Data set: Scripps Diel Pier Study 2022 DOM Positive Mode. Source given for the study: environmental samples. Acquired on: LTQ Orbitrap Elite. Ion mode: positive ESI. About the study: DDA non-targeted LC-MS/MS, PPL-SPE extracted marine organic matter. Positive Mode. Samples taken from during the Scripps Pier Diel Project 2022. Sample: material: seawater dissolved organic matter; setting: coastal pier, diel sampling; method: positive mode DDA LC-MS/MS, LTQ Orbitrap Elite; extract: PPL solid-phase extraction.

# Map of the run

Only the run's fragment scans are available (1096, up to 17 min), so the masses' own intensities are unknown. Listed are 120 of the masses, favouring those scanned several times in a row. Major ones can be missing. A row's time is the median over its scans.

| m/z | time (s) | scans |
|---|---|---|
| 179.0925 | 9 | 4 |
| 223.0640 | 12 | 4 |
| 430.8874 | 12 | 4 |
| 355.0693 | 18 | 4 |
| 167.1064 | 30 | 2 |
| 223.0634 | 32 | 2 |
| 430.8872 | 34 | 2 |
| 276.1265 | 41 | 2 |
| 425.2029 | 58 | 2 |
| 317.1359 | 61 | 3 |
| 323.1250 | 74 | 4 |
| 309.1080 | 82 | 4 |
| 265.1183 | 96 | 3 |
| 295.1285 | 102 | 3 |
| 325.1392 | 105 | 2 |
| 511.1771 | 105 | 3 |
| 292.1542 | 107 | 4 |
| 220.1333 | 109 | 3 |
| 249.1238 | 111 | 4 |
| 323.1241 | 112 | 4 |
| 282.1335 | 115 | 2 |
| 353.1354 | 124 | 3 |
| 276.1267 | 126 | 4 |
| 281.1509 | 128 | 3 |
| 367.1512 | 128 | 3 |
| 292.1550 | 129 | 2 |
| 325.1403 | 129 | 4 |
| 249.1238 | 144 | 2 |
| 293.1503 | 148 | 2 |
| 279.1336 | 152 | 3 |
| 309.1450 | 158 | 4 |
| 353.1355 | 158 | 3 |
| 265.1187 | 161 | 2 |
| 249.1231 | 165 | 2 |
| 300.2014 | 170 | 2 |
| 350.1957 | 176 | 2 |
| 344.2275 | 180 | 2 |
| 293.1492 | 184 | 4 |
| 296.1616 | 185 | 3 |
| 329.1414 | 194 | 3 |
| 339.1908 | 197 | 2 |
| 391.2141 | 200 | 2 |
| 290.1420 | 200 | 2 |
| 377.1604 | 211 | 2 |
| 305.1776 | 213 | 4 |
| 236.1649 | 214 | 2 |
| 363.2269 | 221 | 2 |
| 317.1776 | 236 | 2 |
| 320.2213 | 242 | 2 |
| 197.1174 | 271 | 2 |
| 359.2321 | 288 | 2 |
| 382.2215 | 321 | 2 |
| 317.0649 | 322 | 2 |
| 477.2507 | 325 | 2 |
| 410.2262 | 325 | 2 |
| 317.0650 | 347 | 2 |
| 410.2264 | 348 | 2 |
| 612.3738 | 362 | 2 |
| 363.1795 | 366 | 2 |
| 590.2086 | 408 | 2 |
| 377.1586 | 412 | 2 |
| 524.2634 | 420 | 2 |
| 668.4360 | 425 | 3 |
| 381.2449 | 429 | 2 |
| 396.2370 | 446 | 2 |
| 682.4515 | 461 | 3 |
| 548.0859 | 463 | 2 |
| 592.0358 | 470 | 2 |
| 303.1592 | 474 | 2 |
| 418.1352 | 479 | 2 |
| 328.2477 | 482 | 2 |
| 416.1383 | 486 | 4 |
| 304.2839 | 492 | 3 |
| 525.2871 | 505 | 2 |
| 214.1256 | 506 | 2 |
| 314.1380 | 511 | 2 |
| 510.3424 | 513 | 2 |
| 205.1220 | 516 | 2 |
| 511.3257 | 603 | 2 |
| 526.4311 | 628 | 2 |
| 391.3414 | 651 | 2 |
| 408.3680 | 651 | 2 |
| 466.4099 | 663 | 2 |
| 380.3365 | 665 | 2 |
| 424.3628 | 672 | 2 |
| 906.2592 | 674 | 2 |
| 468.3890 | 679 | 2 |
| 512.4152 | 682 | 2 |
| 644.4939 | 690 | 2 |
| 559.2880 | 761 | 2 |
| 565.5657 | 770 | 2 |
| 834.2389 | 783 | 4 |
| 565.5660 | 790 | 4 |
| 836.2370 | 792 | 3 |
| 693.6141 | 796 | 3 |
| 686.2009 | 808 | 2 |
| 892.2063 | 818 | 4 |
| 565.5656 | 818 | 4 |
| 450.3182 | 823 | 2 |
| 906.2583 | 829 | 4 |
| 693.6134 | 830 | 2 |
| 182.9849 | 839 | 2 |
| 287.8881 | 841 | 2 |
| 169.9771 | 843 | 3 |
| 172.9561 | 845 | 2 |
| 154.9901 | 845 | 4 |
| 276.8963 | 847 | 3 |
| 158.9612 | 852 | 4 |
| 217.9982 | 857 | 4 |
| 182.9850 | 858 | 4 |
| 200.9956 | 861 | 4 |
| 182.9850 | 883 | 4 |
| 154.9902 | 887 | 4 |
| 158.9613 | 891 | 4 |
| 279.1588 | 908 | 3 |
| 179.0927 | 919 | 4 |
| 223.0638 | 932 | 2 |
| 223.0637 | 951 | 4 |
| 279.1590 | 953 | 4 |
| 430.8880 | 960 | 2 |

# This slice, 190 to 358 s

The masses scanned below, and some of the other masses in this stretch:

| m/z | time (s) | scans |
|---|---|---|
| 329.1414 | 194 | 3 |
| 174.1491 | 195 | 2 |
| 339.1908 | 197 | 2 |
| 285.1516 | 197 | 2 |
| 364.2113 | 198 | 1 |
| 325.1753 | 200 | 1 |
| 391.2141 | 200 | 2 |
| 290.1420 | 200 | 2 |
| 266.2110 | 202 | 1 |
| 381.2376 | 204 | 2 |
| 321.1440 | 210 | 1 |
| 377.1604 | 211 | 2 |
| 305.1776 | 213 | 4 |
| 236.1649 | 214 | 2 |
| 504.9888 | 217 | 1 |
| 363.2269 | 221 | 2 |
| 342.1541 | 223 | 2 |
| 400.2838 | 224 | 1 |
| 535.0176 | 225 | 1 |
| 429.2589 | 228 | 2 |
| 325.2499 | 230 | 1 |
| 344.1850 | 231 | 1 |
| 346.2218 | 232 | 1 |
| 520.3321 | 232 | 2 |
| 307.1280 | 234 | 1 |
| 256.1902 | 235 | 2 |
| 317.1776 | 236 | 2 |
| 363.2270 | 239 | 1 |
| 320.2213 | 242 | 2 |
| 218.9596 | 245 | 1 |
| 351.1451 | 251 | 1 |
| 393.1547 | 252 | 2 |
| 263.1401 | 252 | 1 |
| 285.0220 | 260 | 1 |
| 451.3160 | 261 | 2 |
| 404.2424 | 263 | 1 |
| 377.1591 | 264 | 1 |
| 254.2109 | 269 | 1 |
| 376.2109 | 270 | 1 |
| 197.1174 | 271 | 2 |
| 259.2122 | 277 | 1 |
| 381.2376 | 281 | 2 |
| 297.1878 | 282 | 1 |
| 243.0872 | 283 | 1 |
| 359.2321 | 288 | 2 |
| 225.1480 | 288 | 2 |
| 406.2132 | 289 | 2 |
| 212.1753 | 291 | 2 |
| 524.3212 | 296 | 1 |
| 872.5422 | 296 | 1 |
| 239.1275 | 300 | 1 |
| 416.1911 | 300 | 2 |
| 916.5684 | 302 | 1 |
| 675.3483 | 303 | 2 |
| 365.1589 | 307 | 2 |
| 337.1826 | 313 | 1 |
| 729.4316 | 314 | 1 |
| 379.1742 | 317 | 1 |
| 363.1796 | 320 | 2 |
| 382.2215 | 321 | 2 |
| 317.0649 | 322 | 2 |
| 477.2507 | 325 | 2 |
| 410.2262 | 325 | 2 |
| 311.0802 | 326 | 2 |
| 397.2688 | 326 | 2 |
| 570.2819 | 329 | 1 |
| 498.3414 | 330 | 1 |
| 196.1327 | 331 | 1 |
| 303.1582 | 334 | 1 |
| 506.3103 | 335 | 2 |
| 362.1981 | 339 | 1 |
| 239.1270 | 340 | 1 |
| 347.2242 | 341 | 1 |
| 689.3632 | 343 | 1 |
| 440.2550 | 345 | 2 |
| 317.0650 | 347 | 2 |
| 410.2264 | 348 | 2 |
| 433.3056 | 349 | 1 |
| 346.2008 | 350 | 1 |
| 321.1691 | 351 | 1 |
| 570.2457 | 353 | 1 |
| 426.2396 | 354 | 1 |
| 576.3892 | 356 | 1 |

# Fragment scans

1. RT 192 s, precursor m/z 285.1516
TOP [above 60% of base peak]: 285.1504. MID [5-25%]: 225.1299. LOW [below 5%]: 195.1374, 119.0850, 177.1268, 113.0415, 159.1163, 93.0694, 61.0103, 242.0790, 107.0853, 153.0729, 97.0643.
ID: Level 4: C15H25O3S+.
Peak formulas, by exact mass: m/z 61.0103 C2H5S+; m/z 93.0694 C7H9+ (C8H16O3S lost); m/z 97.0643 C6H9O+ (C9H16O2S lost); m/z 107.0853 C8H11+ (C7H14O3S lost); m/z 113.0415 C6H9S+ (C9H16O3 lost); m/z 119.0850 C9H11+ (C6H14O3S lost); m/z 153.0729 C9H13S+ (C6H12O3 lost); m/z 159.1163 C12H15+; m/z 177.1268 C12H17O+ (C3H8O2S lost); m/z 195.1374 C12H19O2+ (C3H6OS lost); m/z 225.1299 C13H21OS+ (C2H4O2 lost); m/z 285.1504 C15H25O3S+ precursor

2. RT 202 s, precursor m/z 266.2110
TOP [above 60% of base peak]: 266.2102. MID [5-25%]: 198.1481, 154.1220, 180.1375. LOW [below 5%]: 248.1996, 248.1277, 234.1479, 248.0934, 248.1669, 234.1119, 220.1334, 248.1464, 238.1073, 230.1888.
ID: Ion formula C16H28NO2+; adduct and structure open. Confidence 0.99.
Peak formulas, by exact mass: m/z 154.1220 C9H16NO+ (C7H12O lost); m/z 180.1375 C11H18NO+ (C5H10O lost); m/z 198.1481 C11H20NO2+ (C5H8 lost); m/z 230.1888 C16H24N+ (2 H2O lost); m/z 248.1996 C16H26NO+ (H2O lost); m/z 266.2102 C16H28NO2+ precursor

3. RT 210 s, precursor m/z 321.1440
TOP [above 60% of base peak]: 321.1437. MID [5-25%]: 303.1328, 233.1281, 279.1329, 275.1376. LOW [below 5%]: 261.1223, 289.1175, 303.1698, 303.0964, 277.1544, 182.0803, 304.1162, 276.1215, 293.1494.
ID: Ion formula C16H21N2O5+; adduct and structure open. Confidence 0.99.
Peak formulas, by exact mass: m/z 182.0803 C9H12NO3+ (C7H9NO2 lost); m/z 233.1281 C13H17N2O2+ (C3H4O3 lost); m/z 261.1223 C14H17N2O3+ (C2H4O2 lost); m/z 275.1376 C15H19N2O3+ (CH2O2 lost); m/z 276.1215 C15H18NO4+ (CH3NO lost); m/z 277.1544 C15H21N2O3+ (CO2 lost); m/z 279.1329 C14H19N2O4+ (C2H2O lost); m/z 289.1175 C15H17N2O4+ (CH4O lost); m/z 303.1328 C16H19N2O4+ (H2O lost); m/z 304.1162 C16H18NO5+ (NH3 lost); m/z 321.1437 C16H21N2O5+ precursor

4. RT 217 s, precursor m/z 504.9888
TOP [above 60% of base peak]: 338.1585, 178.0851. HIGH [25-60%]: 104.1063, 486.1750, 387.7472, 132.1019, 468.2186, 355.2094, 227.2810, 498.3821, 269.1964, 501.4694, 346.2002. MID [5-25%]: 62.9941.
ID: Small ions: 132.1019 C6H14NO2+, 104.1063 C5H14NO+. Commonly read as 104.1063 (choline), though other structures fit.

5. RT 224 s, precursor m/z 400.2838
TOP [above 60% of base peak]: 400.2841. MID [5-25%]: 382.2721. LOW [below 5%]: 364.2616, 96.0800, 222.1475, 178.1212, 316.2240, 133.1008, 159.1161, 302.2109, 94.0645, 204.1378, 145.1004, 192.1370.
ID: Ion formula C25H38NO3+; adduct and structure open. Confidence 1.00.
Peak formulas, by exact mass: m/z 94.0645 C6H8N+; m/z 96.0800 C6H10N+; m/z 133.1008 C10H13+; m/z 145.1004 C11H13+; m/z 159.1161 C12H15+; m/z 178.1212 C11H16NO+; m/z 192.1370 C12H18NO+; m/z 204.1378 C13H18NO+ (C12H20O2 lost); m/z 222.1475 C13H20NO2+ (C12H18O lost); m/z 302.2109 C19H28NO2+ (C6H10O lost); m/z 364.2616 C25H34NO+ (2 H2O lost); m/z 382.2721 C25H36NO2+ (H2O lost); m/z 400.2841 C25H38NO3+ precursor

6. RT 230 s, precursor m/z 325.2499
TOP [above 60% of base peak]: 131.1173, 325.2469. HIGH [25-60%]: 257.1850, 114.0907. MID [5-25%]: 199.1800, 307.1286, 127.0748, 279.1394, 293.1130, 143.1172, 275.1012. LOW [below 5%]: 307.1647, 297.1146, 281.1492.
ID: Small ions: 131.1173 C6H15N2O+, 127.0748 C7H11O2+, 114.0907 C6H12NO+.

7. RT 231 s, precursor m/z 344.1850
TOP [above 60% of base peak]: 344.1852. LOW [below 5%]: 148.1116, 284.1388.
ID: Ion formula C20H26NO4+; adduct and structure open. Confidence 1.00.
Peak formulas, by exact mass: m/z 148.1116 C10H14N+ (C10H12O4 lost); m/z 284.1388 C18H20O3+•; m/z 344.1852 C20H26NO4+ precursor

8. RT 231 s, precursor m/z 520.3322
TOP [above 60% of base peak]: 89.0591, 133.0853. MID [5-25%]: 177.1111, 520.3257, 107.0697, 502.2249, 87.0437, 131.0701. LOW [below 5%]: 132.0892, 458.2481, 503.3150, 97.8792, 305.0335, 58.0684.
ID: C22H46O12, [M+NH4]+: undecaethylene glycol or an isomer (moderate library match). OCCOCCOCCOCCOCCOCCOCCOCCOCCOCCOCCO. (Organic oxygen compounds > Organooxygen compounds).
Peak formulas, by exact mass: m/z 87.0437 C4H7O2+; m/z 89.0591 C4H9O2+; m/z 131.0701 C6H11O3+; m/z 133.0853 C6H13O3+; m/z 177.1111 C8H17O4+; m/z 520.3257 C22H50NO12+ precursor

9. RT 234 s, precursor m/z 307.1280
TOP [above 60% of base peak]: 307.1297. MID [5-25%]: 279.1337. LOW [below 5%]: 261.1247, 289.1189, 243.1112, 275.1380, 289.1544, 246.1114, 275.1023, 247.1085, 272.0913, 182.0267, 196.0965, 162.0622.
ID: Neutral losses: CH4O to 275.1023, H2O + NH3 to 272.0913, CH2O2 + H2O to 243.1112.

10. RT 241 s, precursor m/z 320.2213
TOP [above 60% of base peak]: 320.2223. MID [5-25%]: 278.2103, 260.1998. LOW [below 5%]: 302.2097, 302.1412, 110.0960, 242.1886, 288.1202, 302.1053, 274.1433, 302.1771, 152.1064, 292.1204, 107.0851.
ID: Ion formula C19H30NO3+; adduct and structure open. Confidence 1.00.
Peak formulas, by exact mass: m/z 107.0851 C8H11+; m/z 110.0960 C7H12N+; m/z 152.1064 C9H14NO+ (C10H16O2 lost); m/z 242.1886 C17H24N+ (C2H6O3 lost); m/z 260.1998 C17H26NO+ (C2H4O2 lost); m/z 278.2103 C17H28NO2+ (C2H2O lost); m/z 302.2097 C19H28NO2+ (H2O lost); m/z 320.2223 C19H30NO3+ precursor

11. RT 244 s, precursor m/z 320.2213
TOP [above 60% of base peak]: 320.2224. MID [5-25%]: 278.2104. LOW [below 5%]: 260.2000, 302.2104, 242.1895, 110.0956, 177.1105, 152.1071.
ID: Ion formula C19H30NO3+; adduct and structure open. Confidence 1.00.
Peak formulas, by exact mass: m/z 110.0956 C7H12N+; m/z 152.1071 C9H14NO+ (C10H16O2 lost); m/z 242.1895 C17H24N+ (C2H6O3 lost); m/z 260.2000 C17H26NO+ (C2H4O2 lost); m/z 278.2104 C17H28NO2+ (C2H2O lost); m/z 302.2104 C19H28NO2+ (H2O lost); m/z 320.2224 C19H30NO3+ precursor

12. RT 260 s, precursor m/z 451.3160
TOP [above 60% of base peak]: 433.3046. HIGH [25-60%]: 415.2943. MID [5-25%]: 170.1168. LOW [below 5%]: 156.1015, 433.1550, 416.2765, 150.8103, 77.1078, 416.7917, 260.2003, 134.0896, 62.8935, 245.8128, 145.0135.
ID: Ion formula C25H43N2O5+; adduct and structure open. Confidence 0.98.
Peak formulas, by exact mass: m/z 156.1015 C8H14NO2+; m/z 170.1168 C9H16NO2+; m/z 415.2943 C25H39N2O3+ (2 H2O lost); m/z 433.3046 C25H41N2O4+ (H2O lost)

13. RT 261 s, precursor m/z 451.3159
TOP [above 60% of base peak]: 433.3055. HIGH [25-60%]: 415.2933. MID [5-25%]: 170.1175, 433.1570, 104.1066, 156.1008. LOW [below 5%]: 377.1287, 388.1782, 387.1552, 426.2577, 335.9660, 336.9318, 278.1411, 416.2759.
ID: Ion formula C25H43N2O5+; adduct and structure open. Confidence 0.98.
Peak formulas, by exact mass: m/z 104.1066 C5H14NO+; m/z 156.1008 C8H14NO2+; m/z 170.1175 C9H16NO2+; m/z 415.2933 C25H39N2O3+ (2 H2O lost); m/z 433.3055 C25H41N2O4+ (H2O lost)

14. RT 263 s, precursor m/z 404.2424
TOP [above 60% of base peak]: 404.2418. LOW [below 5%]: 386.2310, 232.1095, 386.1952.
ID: Ion formula C23H34NO5+; adduct and structure open.

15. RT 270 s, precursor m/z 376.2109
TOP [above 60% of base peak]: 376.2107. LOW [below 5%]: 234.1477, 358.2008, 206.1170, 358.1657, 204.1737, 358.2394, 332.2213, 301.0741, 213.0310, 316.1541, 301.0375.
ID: Tentative composition C21H30NO5+. Confidence 0.85.
Peak formulas, by exact mass: m/z 204.1737 C14H22N+ (C7H8O5 lost); m/z 206.1170 C12H16NO2+ (C9H14O3 lost); m/z 234.1477 C14H20NO2+ (C7H10O3 lost); m/z 316.1541 C18H22NO4+ (C3H8O lost); m/z 332.2213 C20H30NO3+ (CO2 lost); m/z 358.2008 C21H28NO4+ (H2O lost); m/z 376.2107 C21H30NO5+ precursor
Ranked candidates for C21H29NO5 [M+H]+: CCC1C2C(CCCN3C(C4CCC(=O)O4)CCC23)OC12C=C(C)C(=O)O2 (0.43); other (0.57)

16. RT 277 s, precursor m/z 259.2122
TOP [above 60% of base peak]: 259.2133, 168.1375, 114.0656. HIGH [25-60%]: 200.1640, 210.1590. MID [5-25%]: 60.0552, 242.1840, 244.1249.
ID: C12H27N4O2+; most likely C12H26N4O2 as [M+H]+. No structure assigned. Confidence 0.79. Class: Carboxylic acids and derivatives.
Peak formulas, by exact mass: m/z 114.0656 C4H8N3O+ (C8H19NO lost); m/z 168.1375 C10H18NO+ (C2H9N3O lost); m/z 200.1640 C11H22NO2+ (CH5N3 lost); m/z 210.1590 C11H20N3O+; m/z 259.2133 C12H27N4O2+ precursor

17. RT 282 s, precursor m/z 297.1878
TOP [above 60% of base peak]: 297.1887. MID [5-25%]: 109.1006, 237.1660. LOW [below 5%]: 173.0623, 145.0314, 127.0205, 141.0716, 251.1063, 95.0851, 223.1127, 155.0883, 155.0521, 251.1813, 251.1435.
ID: Tentative composition C17H29O2S+. Confidence 0.64.
Peak formulas, by exact mass: m/z 95.0851 C7H11+; m/z 109.1006 C8H13+ (C9H16O2S lost); m/z 127.0205 C6H7OS+ (C11H22O lost); m/z 145.0314 C6H9O2S+ (C11H20 lost); m/z 155.0521 C8H11OS+ (C9H18O lost); m/z 155.0883 C9H15S+ (C8H14O2 lost); m/z 173.0623 C8H13O2S+ (C9H16 lost); m/z 237.1660 C15H25S+ (C2H4O2 lost); m/z 251.1813 C16H27S+ (CH2O2 lost); m/z 297.1887 C17H29O2S+ precursor
Ranked candidates for C17H28O2S [M+H]+: 2-(3,7,11-trimethyldodeca-2,6,10-trienylthio)acetic acid, CC(C)=CCCC(C)=CCCC(C)=CCSCC(=O)O (0.10); other (0.90)

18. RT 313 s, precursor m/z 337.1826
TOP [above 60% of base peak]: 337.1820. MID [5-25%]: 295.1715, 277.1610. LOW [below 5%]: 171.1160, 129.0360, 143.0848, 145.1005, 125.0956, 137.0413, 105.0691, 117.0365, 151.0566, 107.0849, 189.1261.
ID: Tentative composition C19H29O3S+. Confidence 0.82.
Peak formulas, by exact mass: m/z 105.0691 C8H9+; m/z 107.0849 C8H11+; m/z 117.0365 C5H9OS+; m/z 125.0956 C8H13O+; m/z 129.0360 C6H9OS+; m/z 137.0413 C8H9S+; m/z 143.0848 C11H11+ (C8H18O3S lost); m/z 145.1005 C11H13+ (C8H16O3S lost); m/z 151.0566 C9H11S+ (C10H18O3 lost); m/z 171.1160 C13H15+ (C6H14O3S lost); m/z 189.1261 C13H17O+ (C6H12O2S lost); m/z 277.1610 C17H25OS+ (C2H4O2 lost); m/z 295.1715 C17H27O2S+ (C2H2O lost); m/z 337.1820 C19H29O3S+ precursor

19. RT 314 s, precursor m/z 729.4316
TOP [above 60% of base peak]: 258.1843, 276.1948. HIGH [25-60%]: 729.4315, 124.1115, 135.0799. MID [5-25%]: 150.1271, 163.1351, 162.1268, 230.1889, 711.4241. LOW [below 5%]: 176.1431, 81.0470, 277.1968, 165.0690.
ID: Formula candidates: C40H61N2O10+ 0.61. If right, neutral C40H60N2O10, [M+H]+. If C40H61N2O10+: peaks explained: 276.1948 C17H26NO2+, 258.1843 C17H24NO+, 230.1889 C16H24N+, 162.1268 C11H16N+, 150.1271 C10H16N+, 135.0799 C9H11O+, 124.1115 C8H14N+.

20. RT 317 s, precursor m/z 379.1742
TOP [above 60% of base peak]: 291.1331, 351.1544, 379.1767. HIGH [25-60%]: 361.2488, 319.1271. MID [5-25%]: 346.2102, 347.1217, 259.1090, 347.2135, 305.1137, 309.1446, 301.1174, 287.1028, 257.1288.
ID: Tentative composition C20H27O7+. This scan alone may not settle the call.

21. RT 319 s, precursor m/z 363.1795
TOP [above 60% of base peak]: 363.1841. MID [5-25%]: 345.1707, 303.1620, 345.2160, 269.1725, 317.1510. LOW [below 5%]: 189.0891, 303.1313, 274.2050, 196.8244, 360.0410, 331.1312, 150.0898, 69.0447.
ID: Tentative composition C20H27O6+.

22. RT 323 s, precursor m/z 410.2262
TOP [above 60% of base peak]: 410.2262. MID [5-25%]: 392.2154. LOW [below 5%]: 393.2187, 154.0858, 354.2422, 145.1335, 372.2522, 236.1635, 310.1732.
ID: Neutral losses: H2O to 392.2154. Small ions: 154.0858 C8H12NO2+, 145.1335 C7H17N2O+.

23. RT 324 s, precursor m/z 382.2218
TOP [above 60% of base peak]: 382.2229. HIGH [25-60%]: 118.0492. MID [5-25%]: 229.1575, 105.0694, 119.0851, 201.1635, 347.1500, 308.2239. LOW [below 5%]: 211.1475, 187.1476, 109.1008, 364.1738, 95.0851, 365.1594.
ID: Tentative composition C20H32NO6+. Confidence 0.71.
Peak formulas, by exact mass: m/z 95.0851 C7H11+; m/z 105.0694 C8H9+; m/z 109.1008 C8H13+; m/z 118.0492 C4H8NO3+; m/z 119.0851 C9H11+; m/z 187.1476 C14H19+ (C6H13NO6 lost); m/z 201.1635 C15H21+ (C5H11NO6 lost); m/z 229.1575 C16H21O+ (C4H11NO5 lost); m/z 382.2229 C20H32NO6+ precursor

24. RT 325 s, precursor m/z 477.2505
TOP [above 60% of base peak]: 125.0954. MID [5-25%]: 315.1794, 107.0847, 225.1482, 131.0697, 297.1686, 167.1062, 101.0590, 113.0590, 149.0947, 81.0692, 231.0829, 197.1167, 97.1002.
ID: Formula candidates: C23H41O8S+ 0.10. Small ions: 167.1062 C10H15O2+, 131.0697 C6H11O3+, 125.0954 C8H13O+, 113.0590 C6H9O2+, 107.0847 C8H11+, 101.0590 C5H9O2+, 81.0692 C6H9+.

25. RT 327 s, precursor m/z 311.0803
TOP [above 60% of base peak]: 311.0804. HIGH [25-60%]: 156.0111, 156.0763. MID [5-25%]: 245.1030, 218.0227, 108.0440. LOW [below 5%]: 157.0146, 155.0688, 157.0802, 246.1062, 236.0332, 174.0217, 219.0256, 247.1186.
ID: C12H14N4O4S, seen as [M+H]+. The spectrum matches Sulfadimethoxine, COc1cc(NS(=O)(=O)c2ccc(N)cc2)nc(OC)n1 (MSI level 2). Class: Benzene and substituted derivatives.
Peak formulas, by exact mass: m/z 108.0440 C6H6NO+; m/z 155.0688 C8H11O3+ (C4H4N4OS lost); m/z 156.0111 C6H6NO2S+ (piece *S(=O)(=O)c1ccc(N)cc1); m/z 156.0763 C6H10N3O2+ (piece *Nc1cc(OC)nc(OC)n1); m/z 218.0227 C6H8N3O4S+ (piece *S(=O)(=O)Nc1cc(OC)nc(OC)n1); m/z 245.1030 C12H13N4O2+ (H2O2S lost); m/z 247.1186 C12H15N4O2+ (O2S lost); m/z 311.0804 C12H15N4O4S+ precursor

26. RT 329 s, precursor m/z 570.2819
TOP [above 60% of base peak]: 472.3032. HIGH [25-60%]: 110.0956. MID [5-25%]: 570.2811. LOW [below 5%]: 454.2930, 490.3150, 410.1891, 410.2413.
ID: Formula candidates: C30H45KNO7+ 0.09. Neutral losses: H3PO4 to 472.3032. Small ions: 110.0956 C7H12N+.

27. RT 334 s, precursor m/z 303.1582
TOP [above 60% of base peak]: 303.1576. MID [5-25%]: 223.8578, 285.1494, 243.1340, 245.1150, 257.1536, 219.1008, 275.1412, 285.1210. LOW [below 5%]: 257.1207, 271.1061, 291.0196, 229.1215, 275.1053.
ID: Tentative composition C18H23O4+.

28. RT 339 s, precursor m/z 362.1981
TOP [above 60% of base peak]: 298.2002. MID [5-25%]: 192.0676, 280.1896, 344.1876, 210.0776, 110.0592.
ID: Formula candidates: C17H32NO5S+ 0.76. If right, neutral C17H31NO5S, [M+H]+. If C17H32NO5S+: assigned ions: 344.1876 C17H30NO4S+, 298.2002 C16H28NO4+, 280.1896 C16H26NO3+, 192.0676 C7H14NO3S+, 110.0592 C6H8NO+.

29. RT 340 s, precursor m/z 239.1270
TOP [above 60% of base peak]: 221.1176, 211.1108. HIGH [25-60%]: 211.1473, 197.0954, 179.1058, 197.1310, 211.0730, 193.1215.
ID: Ion formula C13H19O4+; adduct and structure open. This scan alone may not settle the call.

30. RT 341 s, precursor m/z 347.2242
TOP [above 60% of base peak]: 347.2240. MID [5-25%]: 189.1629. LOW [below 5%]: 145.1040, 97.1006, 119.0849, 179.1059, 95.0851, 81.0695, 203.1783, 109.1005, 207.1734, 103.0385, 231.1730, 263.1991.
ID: Formula candidates: C18H35O4S+ 0.45. Small ions: 119.0849 C9H11+, 109.1005 C8H13+, 103.0385 C4H7O3+, 97.1006 C7H13+, 95.0851 C7H11+, 81.0695 C6H9+.

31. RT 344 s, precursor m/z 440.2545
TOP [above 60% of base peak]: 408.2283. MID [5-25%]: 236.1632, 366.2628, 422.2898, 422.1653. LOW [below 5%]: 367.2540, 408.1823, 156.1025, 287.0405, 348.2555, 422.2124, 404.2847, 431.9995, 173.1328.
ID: Formula candidates: C23H39NO5P+ 0.24. Neutral losses: CH4O to 408.2283.

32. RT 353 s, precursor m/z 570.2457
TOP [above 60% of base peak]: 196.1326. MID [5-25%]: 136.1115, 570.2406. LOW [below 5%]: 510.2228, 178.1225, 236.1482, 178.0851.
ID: Formula candidates: C27H41NO10P+ 0.48; C32H37NNaO7+ 0.27. Small ions: 136.1115 C9H14N+.

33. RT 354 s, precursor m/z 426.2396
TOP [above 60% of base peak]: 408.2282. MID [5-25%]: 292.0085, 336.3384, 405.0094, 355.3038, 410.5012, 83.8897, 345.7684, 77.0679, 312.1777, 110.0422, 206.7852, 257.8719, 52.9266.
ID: Likely CC(=CCC1CCCC2(CCCC2C(C)C=CC(O)C=C(Cl)CCO)N1)C(=O)O (C23H36ClNO4, [M+H]+). Confidence 0.70.
Peak formulas, by exact mass: m/z 408.2282 C23H35ClNO3+ (H2O lost)
Ranked candidates for C23H36ClNO4 [M+H]+: CC(=CCC1CCCC2(CCCC2C(C)C=CC(O)C=C(Cl)CCO)N1)C(=O)O (0.70); other (0.30)

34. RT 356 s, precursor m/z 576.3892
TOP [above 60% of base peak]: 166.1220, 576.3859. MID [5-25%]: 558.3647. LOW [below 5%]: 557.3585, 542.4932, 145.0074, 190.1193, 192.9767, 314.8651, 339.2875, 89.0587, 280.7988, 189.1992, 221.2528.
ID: Tentative composition C33H54NO7+. This scan alone may not settle the call. Confidence 0.73.
Peak formulas, by exact mass: m/z 166.1220 C10H16NO+; m/z 576.3859 C33H54NO7+ precursor

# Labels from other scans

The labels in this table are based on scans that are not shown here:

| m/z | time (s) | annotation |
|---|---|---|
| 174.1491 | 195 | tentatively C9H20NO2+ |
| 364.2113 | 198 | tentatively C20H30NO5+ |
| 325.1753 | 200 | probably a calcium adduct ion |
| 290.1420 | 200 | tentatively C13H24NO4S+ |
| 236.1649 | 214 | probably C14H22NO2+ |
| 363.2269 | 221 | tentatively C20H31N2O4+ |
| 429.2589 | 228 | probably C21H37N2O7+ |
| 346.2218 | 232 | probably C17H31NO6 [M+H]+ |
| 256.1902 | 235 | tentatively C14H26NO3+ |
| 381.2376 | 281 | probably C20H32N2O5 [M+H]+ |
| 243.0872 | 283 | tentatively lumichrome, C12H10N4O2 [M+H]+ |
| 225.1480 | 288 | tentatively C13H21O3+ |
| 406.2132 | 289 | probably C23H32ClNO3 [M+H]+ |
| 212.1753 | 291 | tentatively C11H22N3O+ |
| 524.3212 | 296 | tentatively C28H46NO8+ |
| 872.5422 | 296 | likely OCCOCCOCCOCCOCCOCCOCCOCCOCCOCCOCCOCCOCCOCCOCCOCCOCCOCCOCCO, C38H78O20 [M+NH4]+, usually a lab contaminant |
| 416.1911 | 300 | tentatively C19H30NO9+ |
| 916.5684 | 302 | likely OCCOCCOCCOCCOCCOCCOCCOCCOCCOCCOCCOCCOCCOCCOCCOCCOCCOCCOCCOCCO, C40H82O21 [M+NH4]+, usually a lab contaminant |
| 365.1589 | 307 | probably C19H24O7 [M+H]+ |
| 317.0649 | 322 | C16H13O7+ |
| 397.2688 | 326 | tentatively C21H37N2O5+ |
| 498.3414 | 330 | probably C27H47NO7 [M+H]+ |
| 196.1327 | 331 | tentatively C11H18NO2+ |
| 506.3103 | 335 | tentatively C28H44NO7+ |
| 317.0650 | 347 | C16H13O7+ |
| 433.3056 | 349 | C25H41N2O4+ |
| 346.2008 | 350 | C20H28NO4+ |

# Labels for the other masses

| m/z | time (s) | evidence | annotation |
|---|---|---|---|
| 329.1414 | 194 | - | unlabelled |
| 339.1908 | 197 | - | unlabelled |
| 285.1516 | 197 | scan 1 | C15H25O3S+ |
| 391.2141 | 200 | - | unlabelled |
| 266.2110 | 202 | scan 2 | C16H28NO2+ |
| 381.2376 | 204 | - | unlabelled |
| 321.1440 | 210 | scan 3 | C16H21N2O5+ |
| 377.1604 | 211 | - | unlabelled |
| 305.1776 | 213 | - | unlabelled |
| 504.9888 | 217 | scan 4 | unlabelled |
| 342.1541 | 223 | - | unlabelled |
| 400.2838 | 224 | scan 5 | C25H38NO3+ |
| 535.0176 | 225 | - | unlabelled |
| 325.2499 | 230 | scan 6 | unlabelled |
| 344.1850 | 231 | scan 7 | C20H26NO4+ |
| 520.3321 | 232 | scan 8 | tentatively undecaethylene glycol or an isomer, C22H46O12 [M+NH4]+, usually a lab contaminant |
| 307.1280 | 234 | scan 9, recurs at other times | unlabelled (perhaps background, or a peak's tail) |
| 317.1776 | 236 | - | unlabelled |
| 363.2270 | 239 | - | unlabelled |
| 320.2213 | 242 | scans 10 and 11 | C19H30NO3+ |
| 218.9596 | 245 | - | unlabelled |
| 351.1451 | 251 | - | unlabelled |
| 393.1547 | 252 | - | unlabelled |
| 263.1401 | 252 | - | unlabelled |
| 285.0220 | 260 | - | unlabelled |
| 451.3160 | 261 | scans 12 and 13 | C25H43N2O5+ |
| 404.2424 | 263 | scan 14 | probably C23H34NO5+ |
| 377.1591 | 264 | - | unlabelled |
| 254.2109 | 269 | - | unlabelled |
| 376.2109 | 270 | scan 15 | tentatively C21H30NO5+ |
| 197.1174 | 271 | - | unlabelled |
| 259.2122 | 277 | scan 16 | probably C12H26N4O2 [M+H]+ |
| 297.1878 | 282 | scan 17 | tentatively C17H29O2S+ |
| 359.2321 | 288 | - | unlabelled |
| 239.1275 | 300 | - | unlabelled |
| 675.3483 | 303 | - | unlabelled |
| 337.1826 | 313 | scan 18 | tentatively C19H29O3S+ |
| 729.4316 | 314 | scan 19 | unlabelled |
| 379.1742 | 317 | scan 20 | tentatively C20H27O7+ |
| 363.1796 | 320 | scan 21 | tentatively C20H27O6+ |
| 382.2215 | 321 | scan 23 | tentatively C20H32NO6+ |
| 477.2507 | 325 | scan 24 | unlabelled |
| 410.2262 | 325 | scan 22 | unlabelled |
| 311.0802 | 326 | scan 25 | putatively Sulfadimethoxine, C12H14N4O4S [M+H]+, often an added standard |
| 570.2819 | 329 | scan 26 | unlabelled |
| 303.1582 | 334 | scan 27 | tentatively C18H23O4+ |
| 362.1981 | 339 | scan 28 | unlabelled |
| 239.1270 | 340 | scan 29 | probably C13H19O4+ |
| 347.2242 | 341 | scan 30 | unlabelled |
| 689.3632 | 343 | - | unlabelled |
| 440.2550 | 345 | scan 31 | unlabelled |
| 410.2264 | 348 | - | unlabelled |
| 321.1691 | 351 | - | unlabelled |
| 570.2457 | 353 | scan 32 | unlabelled |
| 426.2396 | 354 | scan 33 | likely CC(=CCC1CCCC2(CCCC2C(C)C=CC(O)C=C(Cl)CCO)N1)C(=O)O, C23H36ClNO4 [M+H]+ |
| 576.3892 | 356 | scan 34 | tentatively C33H54NO7+ |